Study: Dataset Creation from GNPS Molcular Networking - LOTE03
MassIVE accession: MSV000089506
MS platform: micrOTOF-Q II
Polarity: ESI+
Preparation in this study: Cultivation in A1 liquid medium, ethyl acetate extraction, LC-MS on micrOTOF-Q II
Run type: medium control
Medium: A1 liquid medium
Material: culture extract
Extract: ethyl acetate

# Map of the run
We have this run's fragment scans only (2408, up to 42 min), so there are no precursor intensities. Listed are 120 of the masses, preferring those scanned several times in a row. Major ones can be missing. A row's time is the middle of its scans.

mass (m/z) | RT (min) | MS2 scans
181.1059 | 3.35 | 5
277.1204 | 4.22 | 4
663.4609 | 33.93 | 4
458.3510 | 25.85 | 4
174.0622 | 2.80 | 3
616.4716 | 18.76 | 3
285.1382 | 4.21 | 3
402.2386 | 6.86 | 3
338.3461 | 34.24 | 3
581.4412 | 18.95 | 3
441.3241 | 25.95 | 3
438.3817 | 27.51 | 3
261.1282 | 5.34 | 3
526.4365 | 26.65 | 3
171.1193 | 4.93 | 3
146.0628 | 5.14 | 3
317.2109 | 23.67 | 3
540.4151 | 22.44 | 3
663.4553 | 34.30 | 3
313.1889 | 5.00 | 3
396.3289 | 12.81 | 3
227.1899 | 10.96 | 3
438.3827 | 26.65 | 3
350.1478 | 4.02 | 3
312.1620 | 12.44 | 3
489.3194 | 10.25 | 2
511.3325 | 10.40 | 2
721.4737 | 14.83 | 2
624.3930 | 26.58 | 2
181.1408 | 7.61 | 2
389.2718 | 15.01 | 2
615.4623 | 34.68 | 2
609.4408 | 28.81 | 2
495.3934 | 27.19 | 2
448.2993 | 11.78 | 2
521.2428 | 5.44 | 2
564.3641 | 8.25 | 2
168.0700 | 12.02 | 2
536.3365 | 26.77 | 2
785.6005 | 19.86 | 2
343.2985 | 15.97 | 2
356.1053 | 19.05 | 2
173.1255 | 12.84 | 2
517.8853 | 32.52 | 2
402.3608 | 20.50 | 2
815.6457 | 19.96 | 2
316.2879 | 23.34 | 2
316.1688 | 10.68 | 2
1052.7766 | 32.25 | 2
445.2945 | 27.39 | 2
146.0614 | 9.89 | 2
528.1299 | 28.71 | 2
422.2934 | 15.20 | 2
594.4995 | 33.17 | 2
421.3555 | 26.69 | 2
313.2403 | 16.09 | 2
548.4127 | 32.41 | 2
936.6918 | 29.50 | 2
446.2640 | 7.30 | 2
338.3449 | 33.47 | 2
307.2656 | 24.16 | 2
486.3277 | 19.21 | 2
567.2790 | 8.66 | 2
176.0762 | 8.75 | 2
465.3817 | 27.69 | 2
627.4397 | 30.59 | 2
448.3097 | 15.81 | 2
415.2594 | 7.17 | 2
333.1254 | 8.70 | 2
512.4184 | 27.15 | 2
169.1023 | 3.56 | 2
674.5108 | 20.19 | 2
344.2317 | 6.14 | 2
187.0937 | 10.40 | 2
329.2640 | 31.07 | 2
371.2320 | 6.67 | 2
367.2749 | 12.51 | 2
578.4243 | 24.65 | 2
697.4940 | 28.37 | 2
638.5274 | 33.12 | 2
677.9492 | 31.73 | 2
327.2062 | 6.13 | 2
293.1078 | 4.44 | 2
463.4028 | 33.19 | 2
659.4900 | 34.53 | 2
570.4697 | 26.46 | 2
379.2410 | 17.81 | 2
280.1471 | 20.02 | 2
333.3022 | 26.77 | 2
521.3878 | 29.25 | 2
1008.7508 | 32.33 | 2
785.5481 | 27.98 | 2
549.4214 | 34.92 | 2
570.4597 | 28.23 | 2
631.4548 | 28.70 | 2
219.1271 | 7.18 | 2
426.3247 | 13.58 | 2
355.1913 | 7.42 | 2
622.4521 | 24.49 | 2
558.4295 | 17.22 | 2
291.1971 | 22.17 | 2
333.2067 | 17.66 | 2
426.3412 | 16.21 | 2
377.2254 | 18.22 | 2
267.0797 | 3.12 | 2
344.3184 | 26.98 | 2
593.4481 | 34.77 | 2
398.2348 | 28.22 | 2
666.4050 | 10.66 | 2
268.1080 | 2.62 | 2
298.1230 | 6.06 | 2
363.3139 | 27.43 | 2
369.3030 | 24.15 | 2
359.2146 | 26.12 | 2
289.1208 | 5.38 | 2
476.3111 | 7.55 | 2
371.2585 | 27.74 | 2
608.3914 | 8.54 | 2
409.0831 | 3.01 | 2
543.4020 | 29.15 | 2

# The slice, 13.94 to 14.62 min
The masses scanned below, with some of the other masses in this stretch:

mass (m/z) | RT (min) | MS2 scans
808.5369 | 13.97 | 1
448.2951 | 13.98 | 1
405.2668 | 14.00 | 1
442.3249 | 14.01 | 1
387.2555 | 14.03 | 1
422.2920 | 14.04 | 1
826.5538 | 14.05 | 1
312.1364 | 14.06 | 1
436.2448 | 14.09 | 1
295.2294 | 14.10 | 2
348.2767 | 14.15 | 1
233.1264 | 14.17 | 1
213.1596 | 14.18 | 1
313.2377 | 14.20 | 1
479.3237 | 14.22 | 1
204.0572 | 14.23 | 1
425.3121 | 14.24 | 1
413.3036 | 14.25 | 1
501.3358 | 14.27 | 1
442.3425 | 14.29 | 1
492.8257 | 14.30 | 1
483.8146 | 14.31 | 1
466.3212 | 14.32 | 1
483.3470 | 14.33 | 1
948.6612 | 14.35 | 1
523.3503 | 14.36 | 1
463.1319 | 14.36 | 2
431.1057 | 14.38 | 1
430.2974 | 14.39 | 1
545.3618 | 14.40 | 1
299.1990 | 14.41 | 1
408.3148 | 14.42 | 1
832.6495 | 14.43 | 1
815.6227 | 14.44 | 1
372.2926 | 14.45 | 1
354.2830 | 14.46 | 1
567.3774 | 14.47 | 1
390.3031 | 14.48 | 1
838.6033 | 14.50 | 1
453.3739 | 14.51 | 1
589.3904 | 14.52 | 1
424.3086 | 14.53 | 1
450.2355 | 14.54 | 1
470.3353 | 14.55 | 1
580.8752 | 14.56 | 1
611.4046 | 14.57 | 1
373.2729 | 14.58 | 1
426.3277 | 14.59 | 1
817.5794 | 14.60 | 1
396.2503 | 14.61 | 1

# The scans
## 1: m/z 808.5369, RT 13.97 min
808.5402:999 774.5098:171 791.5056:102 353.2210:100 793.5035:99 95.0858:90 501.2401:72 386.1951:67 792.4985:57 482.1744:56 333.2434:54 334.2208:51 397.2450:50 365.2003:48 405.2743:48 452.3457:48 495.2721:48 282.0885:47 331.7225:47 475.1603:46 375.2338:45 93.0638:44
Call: Precursor loses NH3 to 791.5056. Small ions: 95.0858 C7H11+.

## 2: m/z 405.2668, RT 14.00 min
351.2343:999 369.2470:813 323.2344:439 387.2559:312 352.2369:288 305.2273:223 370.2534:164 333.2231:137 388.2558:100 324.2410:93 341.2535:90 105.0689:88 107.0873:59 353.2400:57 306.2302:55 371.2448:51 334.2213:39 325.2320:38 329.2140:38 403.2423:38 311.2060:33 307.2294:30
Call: Likely formula C24H36O5 ([M+H]+, ion C24H37O5+). (p = 0.87). Class: Steroids and steroid derivatives.
Assigned peaks: m/z 387.2559 C24H35O4+; m/z 370.2534 C24H34O3+•; m/z 351.2343 C24H31O2+; m/z 333.2231 C24H29O+; m/z 305.2273 C23H29+; m/z 105.0689 C8H9+
Chance of each structure for C24H36O5 [M+H]+: 7beta-hydroxy-3,12-dioxo-5beta-cholan-24-oate, CC(CCC(=O)O)C1CCC2C3C(O)CC4CC(=O)CCC4(C)C3CC(=O)C12C, p=0.29; 2beta,3beta-Dihydroxy-6-oxo-5alpha-chol-7-en-24-oic acid, CC(CCC(=O)O)C1CCC2C3=CC(=O)C4CC(O)C(O)CC4(C)C3CCC21C, p=0.04; 6,7-diketolithocholic acid, CC(CCC(=O)O)C1CCC2C3C(=O)C(=O)C4CC(O)CCC4(C)C3CCC12C, p=0.04; not listed, p=0.63

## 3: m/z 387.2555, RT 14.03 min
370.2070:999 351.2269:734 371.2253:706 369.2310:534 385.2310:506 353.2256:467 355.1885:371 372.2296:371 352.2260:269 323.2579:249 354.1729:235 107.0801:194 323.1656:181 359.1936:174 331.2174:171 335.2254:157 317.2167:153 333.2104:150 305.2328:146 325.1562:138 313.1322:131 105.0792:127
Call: Tentative composition C24H35O4+. May be an in-source fragment. Much of the strong signal is not assigned to this ion.

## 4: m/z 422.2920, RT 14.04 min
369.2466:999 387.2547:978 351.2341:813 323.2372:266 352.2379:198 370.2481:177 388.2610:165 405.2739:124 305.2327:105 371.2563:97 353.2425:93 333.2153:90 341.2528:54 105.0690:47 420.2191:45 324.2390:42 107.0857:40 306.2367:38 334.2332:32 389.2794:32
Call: Elutes with scan 2, and the two masses fit one molecule, C24H36O5, as [M+H]+ there and [M+NH4]+ here. That would make the ion C24H40NO5+.
Assigned peaks: m/z 387.2547 C24H35O4+; m/z 351.2341 C24H31O2+; m/z 323.2372 C23H31O+; m/z 305.2327 C16H33O5+; m/z 107.0857 C8H11+; m/z 105.0690 C8H9+
Chance of each structure for C24H36O5 [M+NH4]+: 3a-7,12-diketo-cholanic-acid, CC(CCC(=O)O)C1CCC2C3C(=O)CC4CC(O)CCC4(C)C3CC(=O)C12C, p=0.15; 3alpha,12alpha-Dihydroxy-6-oxo-5beta-chol-7-en-24-oic Acid, CC(CCC(=O)O)C1CCC2C3=CC(=O)C4CC(O)CCC4(C)C3CC(O)C21C, p=0.06; 6,7-diketolithocholic acid, CC(CCC(=O)O)C1CCC2C3C(=O)C(=O)C4CC(O)CCC4(C)C3CCC12C, p=0.05; not listed, p=0.74

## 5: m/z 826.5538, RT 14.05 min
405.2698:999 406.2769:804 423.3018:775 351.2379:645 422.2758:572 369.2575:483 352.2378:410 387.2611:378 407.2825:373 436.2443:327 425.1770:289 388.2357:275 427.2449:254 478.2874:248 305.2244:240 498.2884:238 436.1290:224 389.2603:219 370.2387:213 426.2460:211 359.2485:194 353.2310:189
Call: Comes out with scan 2, and together they fit one molecule, C24H36O5, as [M+H]+ there and [2M+NH4]+ here. So this ion is probably C48H76NO10+.
Assigned peaks: m/z 498.2884 C29H40NO6+; m/z 436.2443 C24H36O7+•; m/z 427.2449 C33H31+; m/z 425.1770 C28H25O4+; m/z 422.2758 C20H40NO8+; m/z 406.2769 C27H36NO2+; m/z 388.2357 C19H34NO7+; m/z 370.2387 C23H32NO3+; m/z 369.2575 C28H33+; m/z 359.2485 C22H33NO3+•; m/z 353.2310 C20H33O5+; m/z 352.2378 C24H32O2+•; m/z 351.2379 C17H35O7+

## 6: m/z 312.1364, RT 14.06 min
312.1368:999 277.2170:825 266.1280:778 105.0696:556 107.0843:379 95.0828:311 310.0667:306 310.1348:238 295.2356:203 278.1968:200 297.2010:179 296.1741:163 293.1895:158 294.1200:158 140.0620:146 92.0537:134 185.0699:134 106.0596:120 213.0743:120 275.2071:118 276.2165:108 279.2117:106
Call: Tentative composition C17H18N3O3+.

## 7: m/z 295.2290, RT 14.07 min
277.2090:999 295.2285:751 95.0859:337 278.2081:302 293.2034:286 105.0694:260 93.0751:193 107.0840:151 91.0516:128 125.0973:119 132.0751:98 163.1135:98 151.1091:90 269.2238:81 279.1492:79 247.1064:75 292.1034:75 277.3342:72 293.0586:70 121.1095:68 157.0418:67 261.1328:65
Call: Tentative composition C18H31O3+. Much of the strong signal is not assigned to this ion.

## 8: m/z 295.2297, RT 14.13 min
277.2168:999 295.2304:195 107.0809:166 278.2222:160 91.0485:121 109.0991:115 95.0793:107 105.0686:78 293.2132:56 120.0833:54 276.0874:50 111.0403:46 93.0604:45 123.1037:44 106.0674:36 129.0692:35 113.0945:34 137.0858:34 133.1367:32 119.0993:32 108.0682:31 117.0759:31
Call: Ion formula C18H31O3+; adduct and structure open. (p = 0.99).
Assigned peaks: m/z 295.2304 C18H31O3+ (precursor); m/z 277.2168 C18H29O2+

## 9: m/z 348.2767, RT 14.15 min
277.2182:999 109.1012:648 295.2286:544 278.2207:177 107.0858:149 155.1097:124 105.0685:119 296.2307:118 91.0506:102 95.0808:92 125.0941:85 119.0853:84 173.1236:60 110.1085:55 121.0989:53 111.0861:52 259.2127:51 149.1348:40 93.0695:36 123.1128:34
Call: Likely formula C18H34O5 ([M+NH4]+, ion C18H38NO5+). (p = 0.96).
Assigned peaks: m/z 295.2286 C18H31O3+; m/z 277.2182 C18H29O2+; m/z 119.0853 C9H11+; m/z 109.1012 C8H13+; m/z 107.0858 C8H11+

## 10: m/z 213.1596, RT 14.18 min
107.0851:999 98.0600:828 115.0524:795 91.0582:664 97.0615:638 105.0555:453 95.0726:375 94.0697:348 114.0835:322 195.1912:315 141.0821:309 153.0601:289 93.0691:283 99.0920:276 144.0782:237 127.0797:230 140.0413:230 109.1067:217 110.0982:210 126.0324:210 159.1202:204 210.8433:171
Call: The ion at 107.0851 would be the monomer if this is a proton-bound dimer. Small ions: 107.0851 C8H11+, 99.0920 C5H11N2+.

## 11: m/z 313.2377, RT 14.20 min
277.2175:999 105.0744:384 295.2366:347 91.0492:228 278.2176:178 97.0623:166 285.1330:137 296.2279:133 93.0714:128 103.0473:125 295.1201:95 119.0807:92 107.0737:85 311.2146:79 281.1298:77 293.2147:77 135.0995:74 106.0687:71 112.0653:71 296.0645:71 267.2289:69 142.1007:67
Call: Tentative composition C18H33O4+. May be an in-source fragment. Much of the strong signal is not assigned to this ion.

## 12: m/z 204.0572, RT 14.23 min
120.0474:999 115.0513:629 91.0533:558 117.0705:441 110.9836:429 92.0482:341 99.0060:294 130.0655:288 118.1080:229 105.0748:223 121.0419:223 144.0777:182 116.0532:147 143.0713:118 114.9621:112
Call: Small ions: 143.0713 C7H11O3+, 130.0655 C9H8N+, 117.0705 C9H9+.

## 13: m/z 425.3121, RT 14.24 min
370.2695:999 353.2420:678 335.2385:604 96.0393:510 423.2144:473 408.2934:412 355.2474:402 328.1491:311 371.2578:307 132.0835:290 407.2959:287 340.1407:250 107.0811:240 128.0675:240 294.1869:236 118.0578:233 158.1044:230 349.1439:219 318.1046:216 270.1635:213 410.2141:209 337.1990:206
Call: Small ions: 107.0811 C3H11N2O2+.

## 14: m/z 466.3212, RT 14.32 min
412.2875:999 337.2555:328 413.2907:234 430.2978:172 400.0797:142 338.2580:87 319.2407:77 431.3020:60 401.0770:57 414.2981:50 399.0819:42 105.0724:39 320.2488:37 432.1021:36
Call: Tentatively glycocholic acid, CC(CCC(=O)NCC(=O)O)C1CCC2C3C(O)CC4CC(O)CCC4(C)C3CC(O)C12C (C26H43NO6, [M+H]+). (p = 0.57). Class: Steroids and steroid derivatives.
Assigned peaks: m/z 430.2978 C26H40NO4+; m/z 412.2875 C26H38NO3+; m/z 337.2555 C24H33O+; m/z 319.2407 C24H31+
Chance of each structure for C26H43NO6 [M+H]+: glycocholic acid, CC(CCC(=O)NCC(=O)O)C1CCC2C3C(O)CC4CC(O)CCC4(C)C3CC(O)C12C, p=0.57; CC(CCC(=O)NCC(=O)O)C1CCC2C3(O)CCC4CC(O)CCC4(C)C3CC(O)C12C, p=0.12; not listed, p=0.31

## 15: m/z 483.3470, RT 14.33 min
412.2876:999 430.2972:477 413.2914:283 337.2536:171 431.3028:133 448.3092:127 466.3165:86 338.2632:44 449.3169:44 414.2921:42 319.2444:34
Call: Comes out with scan 14, and the two masses fit one molecule, C26H43NO6, as [M+H]+ there and [M+NH4]+ here. glycocholic acid, CC(CCC(=O)NCC(=O)O)C1CCC2C3C(O)CC4CC(O)CCC4(C)C3CC(O)C12C or a close isomer (C26H43NO6, [M+NH4]+). (p = 1.00). Class: Steroids and steroid derivatives.
Assigned peaks: m/z 466.3165 C26H44NO6+; m/z 448.3092 C26H42NO5+; m/z 430.2972 C26H40NO4+; m/z 412.2876 C26H38NO3+; m/z 337.2536 C24H33O+
Chance of each structure for C26H43NO6 [M+NH4]+: glycocholic acid, CC(CCC(=O)NCC(=O)O)C1CCC2C3C(O)CC4CC(O)CCC4(C)C3CC(O)C12C, p=0.36; CC(CCC(=O)NCC(=O)O)C1CCC2C3(O)CCC4CC(O)CCC4(C)C3CC(O)C12C, p=0.15; glycohyocholic acid, CC(CCC(=O)NCC(=O)O)C1CCC2C3C(O)C(O)C4CC(O)CCC4(C)C3CCC12C, p=0.13; CC(CCC(=O)NCC(=O)O)C1CCC2C3CC(O)C4CC(O)CCC4(C)C3CC(O)C12C, p=0.12; not listed, p=0.24

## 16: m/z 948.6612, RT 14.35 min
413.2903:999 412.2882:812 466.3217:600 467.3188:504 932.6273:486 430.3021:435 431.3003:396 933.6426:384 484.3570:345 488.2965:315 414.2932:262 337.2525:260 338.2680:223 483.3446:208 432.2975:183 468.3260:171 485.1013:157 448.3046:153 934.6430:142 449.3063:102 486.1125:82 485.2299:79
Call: Appears at about the same time as scan 15, and the two masses fit one molecule, C26H43NO6, as [M+NH4]+ there and [2M+NH4]+ here. glycocholic acid, CC(CCC(=O)NCC(=O)O)C1CCC2C3C(O)CC4CC(O)CCC4(C)C3CC(O)C12C or a close isomer (C26H43NO6, [2M+NH4]+). (p = 0.92). Class: Steroids and steroid derivatives. Another ion of the same compound would help confirm this.
Assigned peaks: m/z 932.6273 C51H86N3O12+; m/z 466.3217 C32H40N3+; m/z 449.3063 C30H41O3+; m/z 432.2975 C22H42NO7+; m/z 431.3003 C23H43O7+; m/z 413.2903 C23H41O6+; m/z 338.2680 C20H36NO3+; m/z 337.2525 C24H33O+

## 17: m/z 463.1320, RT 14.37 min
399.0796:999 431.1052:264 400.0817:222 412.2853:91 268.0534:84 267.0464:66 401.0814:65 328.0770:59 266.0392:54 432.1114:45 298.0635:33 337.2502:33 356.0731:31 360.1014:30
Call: Ranked ion formulas (unconfirmed): C20H23N4O7S+ 0.11.

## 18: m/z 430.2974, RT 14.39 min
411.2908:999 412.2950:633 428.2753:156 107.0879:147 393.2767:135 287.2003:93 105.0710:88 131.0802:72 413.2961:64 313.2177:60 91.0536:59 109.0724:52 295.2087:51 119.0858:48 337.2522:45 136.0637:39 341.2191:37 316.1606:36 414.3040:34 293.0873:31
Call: Ion formula C24H41NNaO4+; adduct and structure open. Another ion of the same compound would help confirm this.

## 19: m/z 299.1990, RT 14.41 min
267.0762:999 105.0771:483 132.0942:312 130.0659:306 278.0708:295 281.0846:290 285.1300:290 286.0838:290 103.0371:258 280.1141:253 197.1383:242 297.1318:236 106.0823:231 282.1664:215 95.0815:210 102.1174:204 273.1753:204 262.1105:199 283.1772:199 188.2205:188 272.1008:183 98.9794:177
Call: Unassigned.

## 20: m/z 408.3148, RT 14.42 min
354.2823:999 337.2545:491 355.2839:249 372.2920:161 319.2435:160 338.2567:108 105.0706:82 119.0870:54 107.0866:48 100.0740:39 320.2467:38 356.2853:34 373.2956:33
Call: Ion formula C24H42NO4+; adduct and structure open. (p = 1.00). Class: Steroids and steroid derivatives.
Assigned peaks: m/z 372.2920 C24H38NO2+; m/z 354.2823 C24H36NO+; m/z 337.2545 C24H33O+; m/z 319.2435 C24H31+; m/z 107.0866 C8H11+; m/z 105.0706 C8H9+

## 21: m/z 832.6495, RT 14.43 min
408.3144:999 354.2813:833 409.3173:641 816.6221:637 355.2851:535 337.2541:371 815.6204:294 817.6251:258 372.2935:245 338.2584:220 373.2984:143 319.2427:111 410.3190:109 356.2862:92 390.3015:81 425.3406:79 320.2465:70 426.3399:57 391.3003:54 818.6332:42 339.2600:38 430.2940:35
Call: Tentative composition C48H86N3O8+. Another ion of the same compound would help confirm this. (p = 0.83).
Assigned peaks: m/z 816.6221 C48H84N2O8+•; m/z 815.6204 C48H83N2O8+; m/z 426.3399 C28H44NO2+; m/z 409.3173 C21H45O7+; m/z 391.3003 C28H39O+; m/z 390.3015 C24H40NO3+; m/z 373.2984 C24H39NO2+•; m/z 355.2851 C21H39O4+; m/z 354.2813 C24H36NO+; m/z 338.2584 C22H32N3+; m/z 337.2541 C24H33O+; m/z 319.2427 C24H31+

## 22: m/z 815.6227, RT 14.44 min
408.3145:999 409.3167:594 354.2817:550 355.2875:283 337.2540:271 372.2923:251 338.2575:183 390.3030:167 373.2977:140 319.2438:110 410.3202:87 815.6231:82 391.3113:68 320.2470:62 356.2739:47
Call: Ion formula C48H83N2O8+; adduct and structure open. (p = 0.92).
Assigned peaks: m/z 815.6231 C48H83N2O8+ (precursor); m/z 409.3167 C21H45O7+; m/z 391.3113 C27H39N2+; m/z 372.2923 C24H38NO2+; m/z 355.2875 C24H37NO+•; m/z 354.2817 C24H36NO+; m/z 338.2575 C19H34N2O3+•; m/z 337.2540 C24H33O+; m/z 319.2438 C24H31+

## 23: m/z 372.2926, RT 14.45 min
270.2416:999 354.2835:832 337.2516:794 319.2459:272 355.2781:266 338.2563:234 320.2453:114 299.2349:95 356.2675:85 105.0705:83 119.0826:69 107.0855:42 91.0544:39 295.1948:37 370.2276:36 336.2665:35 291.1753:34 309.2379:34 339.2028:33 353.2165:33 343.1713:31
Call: Ion formula C24H38NO2+; adduct and structure open. (p = 0.97).
Assigned peaks: m/z 337.2516 C24H33O+; m/z 270.2416 C16H32NO2+; m/z 107.0855 C8H11+; m/z 105.0705 C8H9+

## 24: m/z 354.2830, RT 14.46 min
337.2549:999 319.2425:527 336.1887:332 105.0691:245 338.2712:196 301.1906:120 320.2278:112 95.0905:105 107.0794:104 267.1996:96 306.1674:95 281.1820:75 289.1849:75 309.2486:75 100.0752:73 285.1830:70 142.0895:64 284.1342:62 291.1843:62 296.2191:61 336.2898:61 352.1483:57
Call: Tentative composition C24H36NO+. (p = 0.61).
Assigned peaks: m/z 337.2549 C24H33O+; m/z 319.2425 C24H31+; m/z 105.0691 C8H9+; m/z 100.0752 C5H10NO+

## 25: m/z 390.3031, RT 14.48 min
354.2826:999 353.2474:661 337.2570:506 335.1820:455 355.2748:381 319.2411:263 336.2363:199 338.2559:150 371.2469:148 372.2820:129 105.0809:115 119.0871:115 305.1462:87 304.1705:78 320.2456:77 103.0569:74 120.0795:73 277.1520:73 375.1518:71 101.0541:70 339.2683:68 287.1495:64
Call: Ion formula C24H40NO3+; adduct and structure open. Much of the strong signal is not assigned to this ion.

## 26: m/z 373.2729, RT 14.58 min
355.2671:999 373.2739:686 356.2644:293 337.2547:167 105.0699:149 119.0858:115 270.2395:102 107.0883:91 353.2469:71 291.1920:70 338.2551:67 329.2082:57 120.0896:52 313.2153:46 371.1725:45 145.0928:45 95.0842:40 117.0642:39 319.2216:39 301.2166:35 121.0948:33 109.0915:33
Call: Small ions: 119.0858 C9H11+, 105.0699 C8H9+.

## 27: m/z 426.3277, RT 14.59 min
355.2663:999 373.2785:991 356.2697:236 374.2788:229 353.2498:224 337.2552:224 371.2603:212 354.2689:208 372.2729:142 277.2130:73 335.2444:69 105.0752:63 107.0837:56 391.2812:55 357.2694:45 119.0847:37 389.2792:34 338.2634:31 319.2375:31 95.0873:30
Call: [M+NH4]+ of C24H40O5; a weak lead is cholic acid, CC(CCC(=O)O)C1CCC2C3C(O)CC4CC(O)CCC4(C)C3CC(O)C12C or something close to it.

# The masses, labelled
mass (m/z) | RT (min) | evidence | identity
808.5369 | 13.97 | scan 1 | not assigned
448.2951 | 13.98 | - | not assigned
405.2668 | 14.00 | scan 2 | probably C24H36O5 [M+H]+
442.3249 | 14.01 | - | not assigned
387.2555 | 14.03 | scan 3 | tentatively C24H35O4+ (the spectrum may be mixed)
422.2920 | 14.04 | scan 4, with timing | probably [M+NH4]+ of the molecule that gives 405.2668 (C24H36O5)
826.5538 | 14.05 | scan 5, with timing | probably [2M+NH4]+ of the molecule that gives 405.2668 (C24H36O5)
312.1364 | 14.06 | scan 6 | tentatively C17H18N3O3+
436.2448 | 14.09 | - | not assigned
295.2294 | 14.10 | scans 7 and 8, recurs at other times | tentatively C18H31O3+ (the spectrum may be mixed) (perhaps background, or a peak's tail)
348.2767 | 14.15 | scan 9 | probably C18H34O5 [M+NH4]+
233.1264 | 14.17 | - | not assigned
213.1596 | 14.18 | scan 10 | not assigned
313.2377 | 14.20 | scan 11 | tentatively C18H33O4+ (the spectrum may be mixed)
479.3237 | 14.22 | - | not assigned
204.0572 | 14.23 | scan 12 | not assigned
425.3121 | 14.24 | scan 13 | not assigned
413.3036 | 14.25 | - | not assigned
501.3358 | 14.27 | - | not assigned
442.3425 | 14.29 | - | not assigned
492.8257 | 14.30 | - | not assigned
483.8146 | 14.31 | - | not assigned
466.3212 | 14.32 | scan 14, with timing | probably [M+H]+ of the molecule that gives 483.3470 (glycocholic acid or an isomer)
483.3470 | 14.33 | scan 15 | glycocholic acid or an isomer, C26H43NO6 [M+NH4]+
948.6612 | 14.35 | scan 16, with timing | probably [2M+NH4]+ of the molecule that gives 483.3470 (glycocholic acid or an isomer)
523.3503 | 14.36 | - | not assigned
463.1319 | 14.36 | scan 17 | not assigned
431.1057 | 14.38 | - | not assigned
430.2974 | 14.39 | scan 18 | probably C24H41NNaO4+
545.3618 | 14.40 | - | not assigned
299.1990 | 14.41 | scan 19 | not assigned
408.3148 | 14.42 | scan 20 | C24H42NO4+
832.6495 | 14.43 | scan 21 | tentatively C48H86N3O8+
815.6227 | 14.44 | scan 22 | C48H83N2O8+
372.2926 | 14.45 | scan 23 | C24H38NO2+
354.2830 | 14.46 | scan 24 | tentatively C24H36NO+
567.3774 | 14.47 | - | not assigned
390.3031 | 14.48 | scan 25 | probably C24H40NO3+ (the spectrum may be mixed)
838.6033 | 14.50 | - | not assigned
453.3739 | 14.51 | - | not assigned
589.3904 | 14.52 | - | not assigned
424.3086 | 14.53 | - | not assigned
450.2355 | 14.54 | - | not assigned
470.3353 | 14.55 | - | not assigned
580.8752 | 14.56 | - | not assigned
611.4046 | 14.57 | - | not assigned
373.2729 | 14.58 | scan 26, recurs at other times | not assigned (perhaps background, or a peak's tail)
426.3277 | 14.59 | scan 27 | tentatively cholic acid or an isomer, C24H40O5 [M+NH4]+
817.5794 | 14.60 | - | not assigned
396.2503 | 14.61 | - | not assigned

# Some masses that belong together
- At 14.00 min, 3 masses probably come from one molecule, C24H36O5: 405.2668 [M+H]+, 422.2920 [M+NH4]+ and 826.5538 [2M+NH4]+.
- At 14.33 min, 3 masses probably come from one molecule, glycocholic acid or an isomer (C26H43NO6): 483.3470 [M+NH4]+, 466.3212 [M+H]+ and 948.6612 [2M+NH4]+.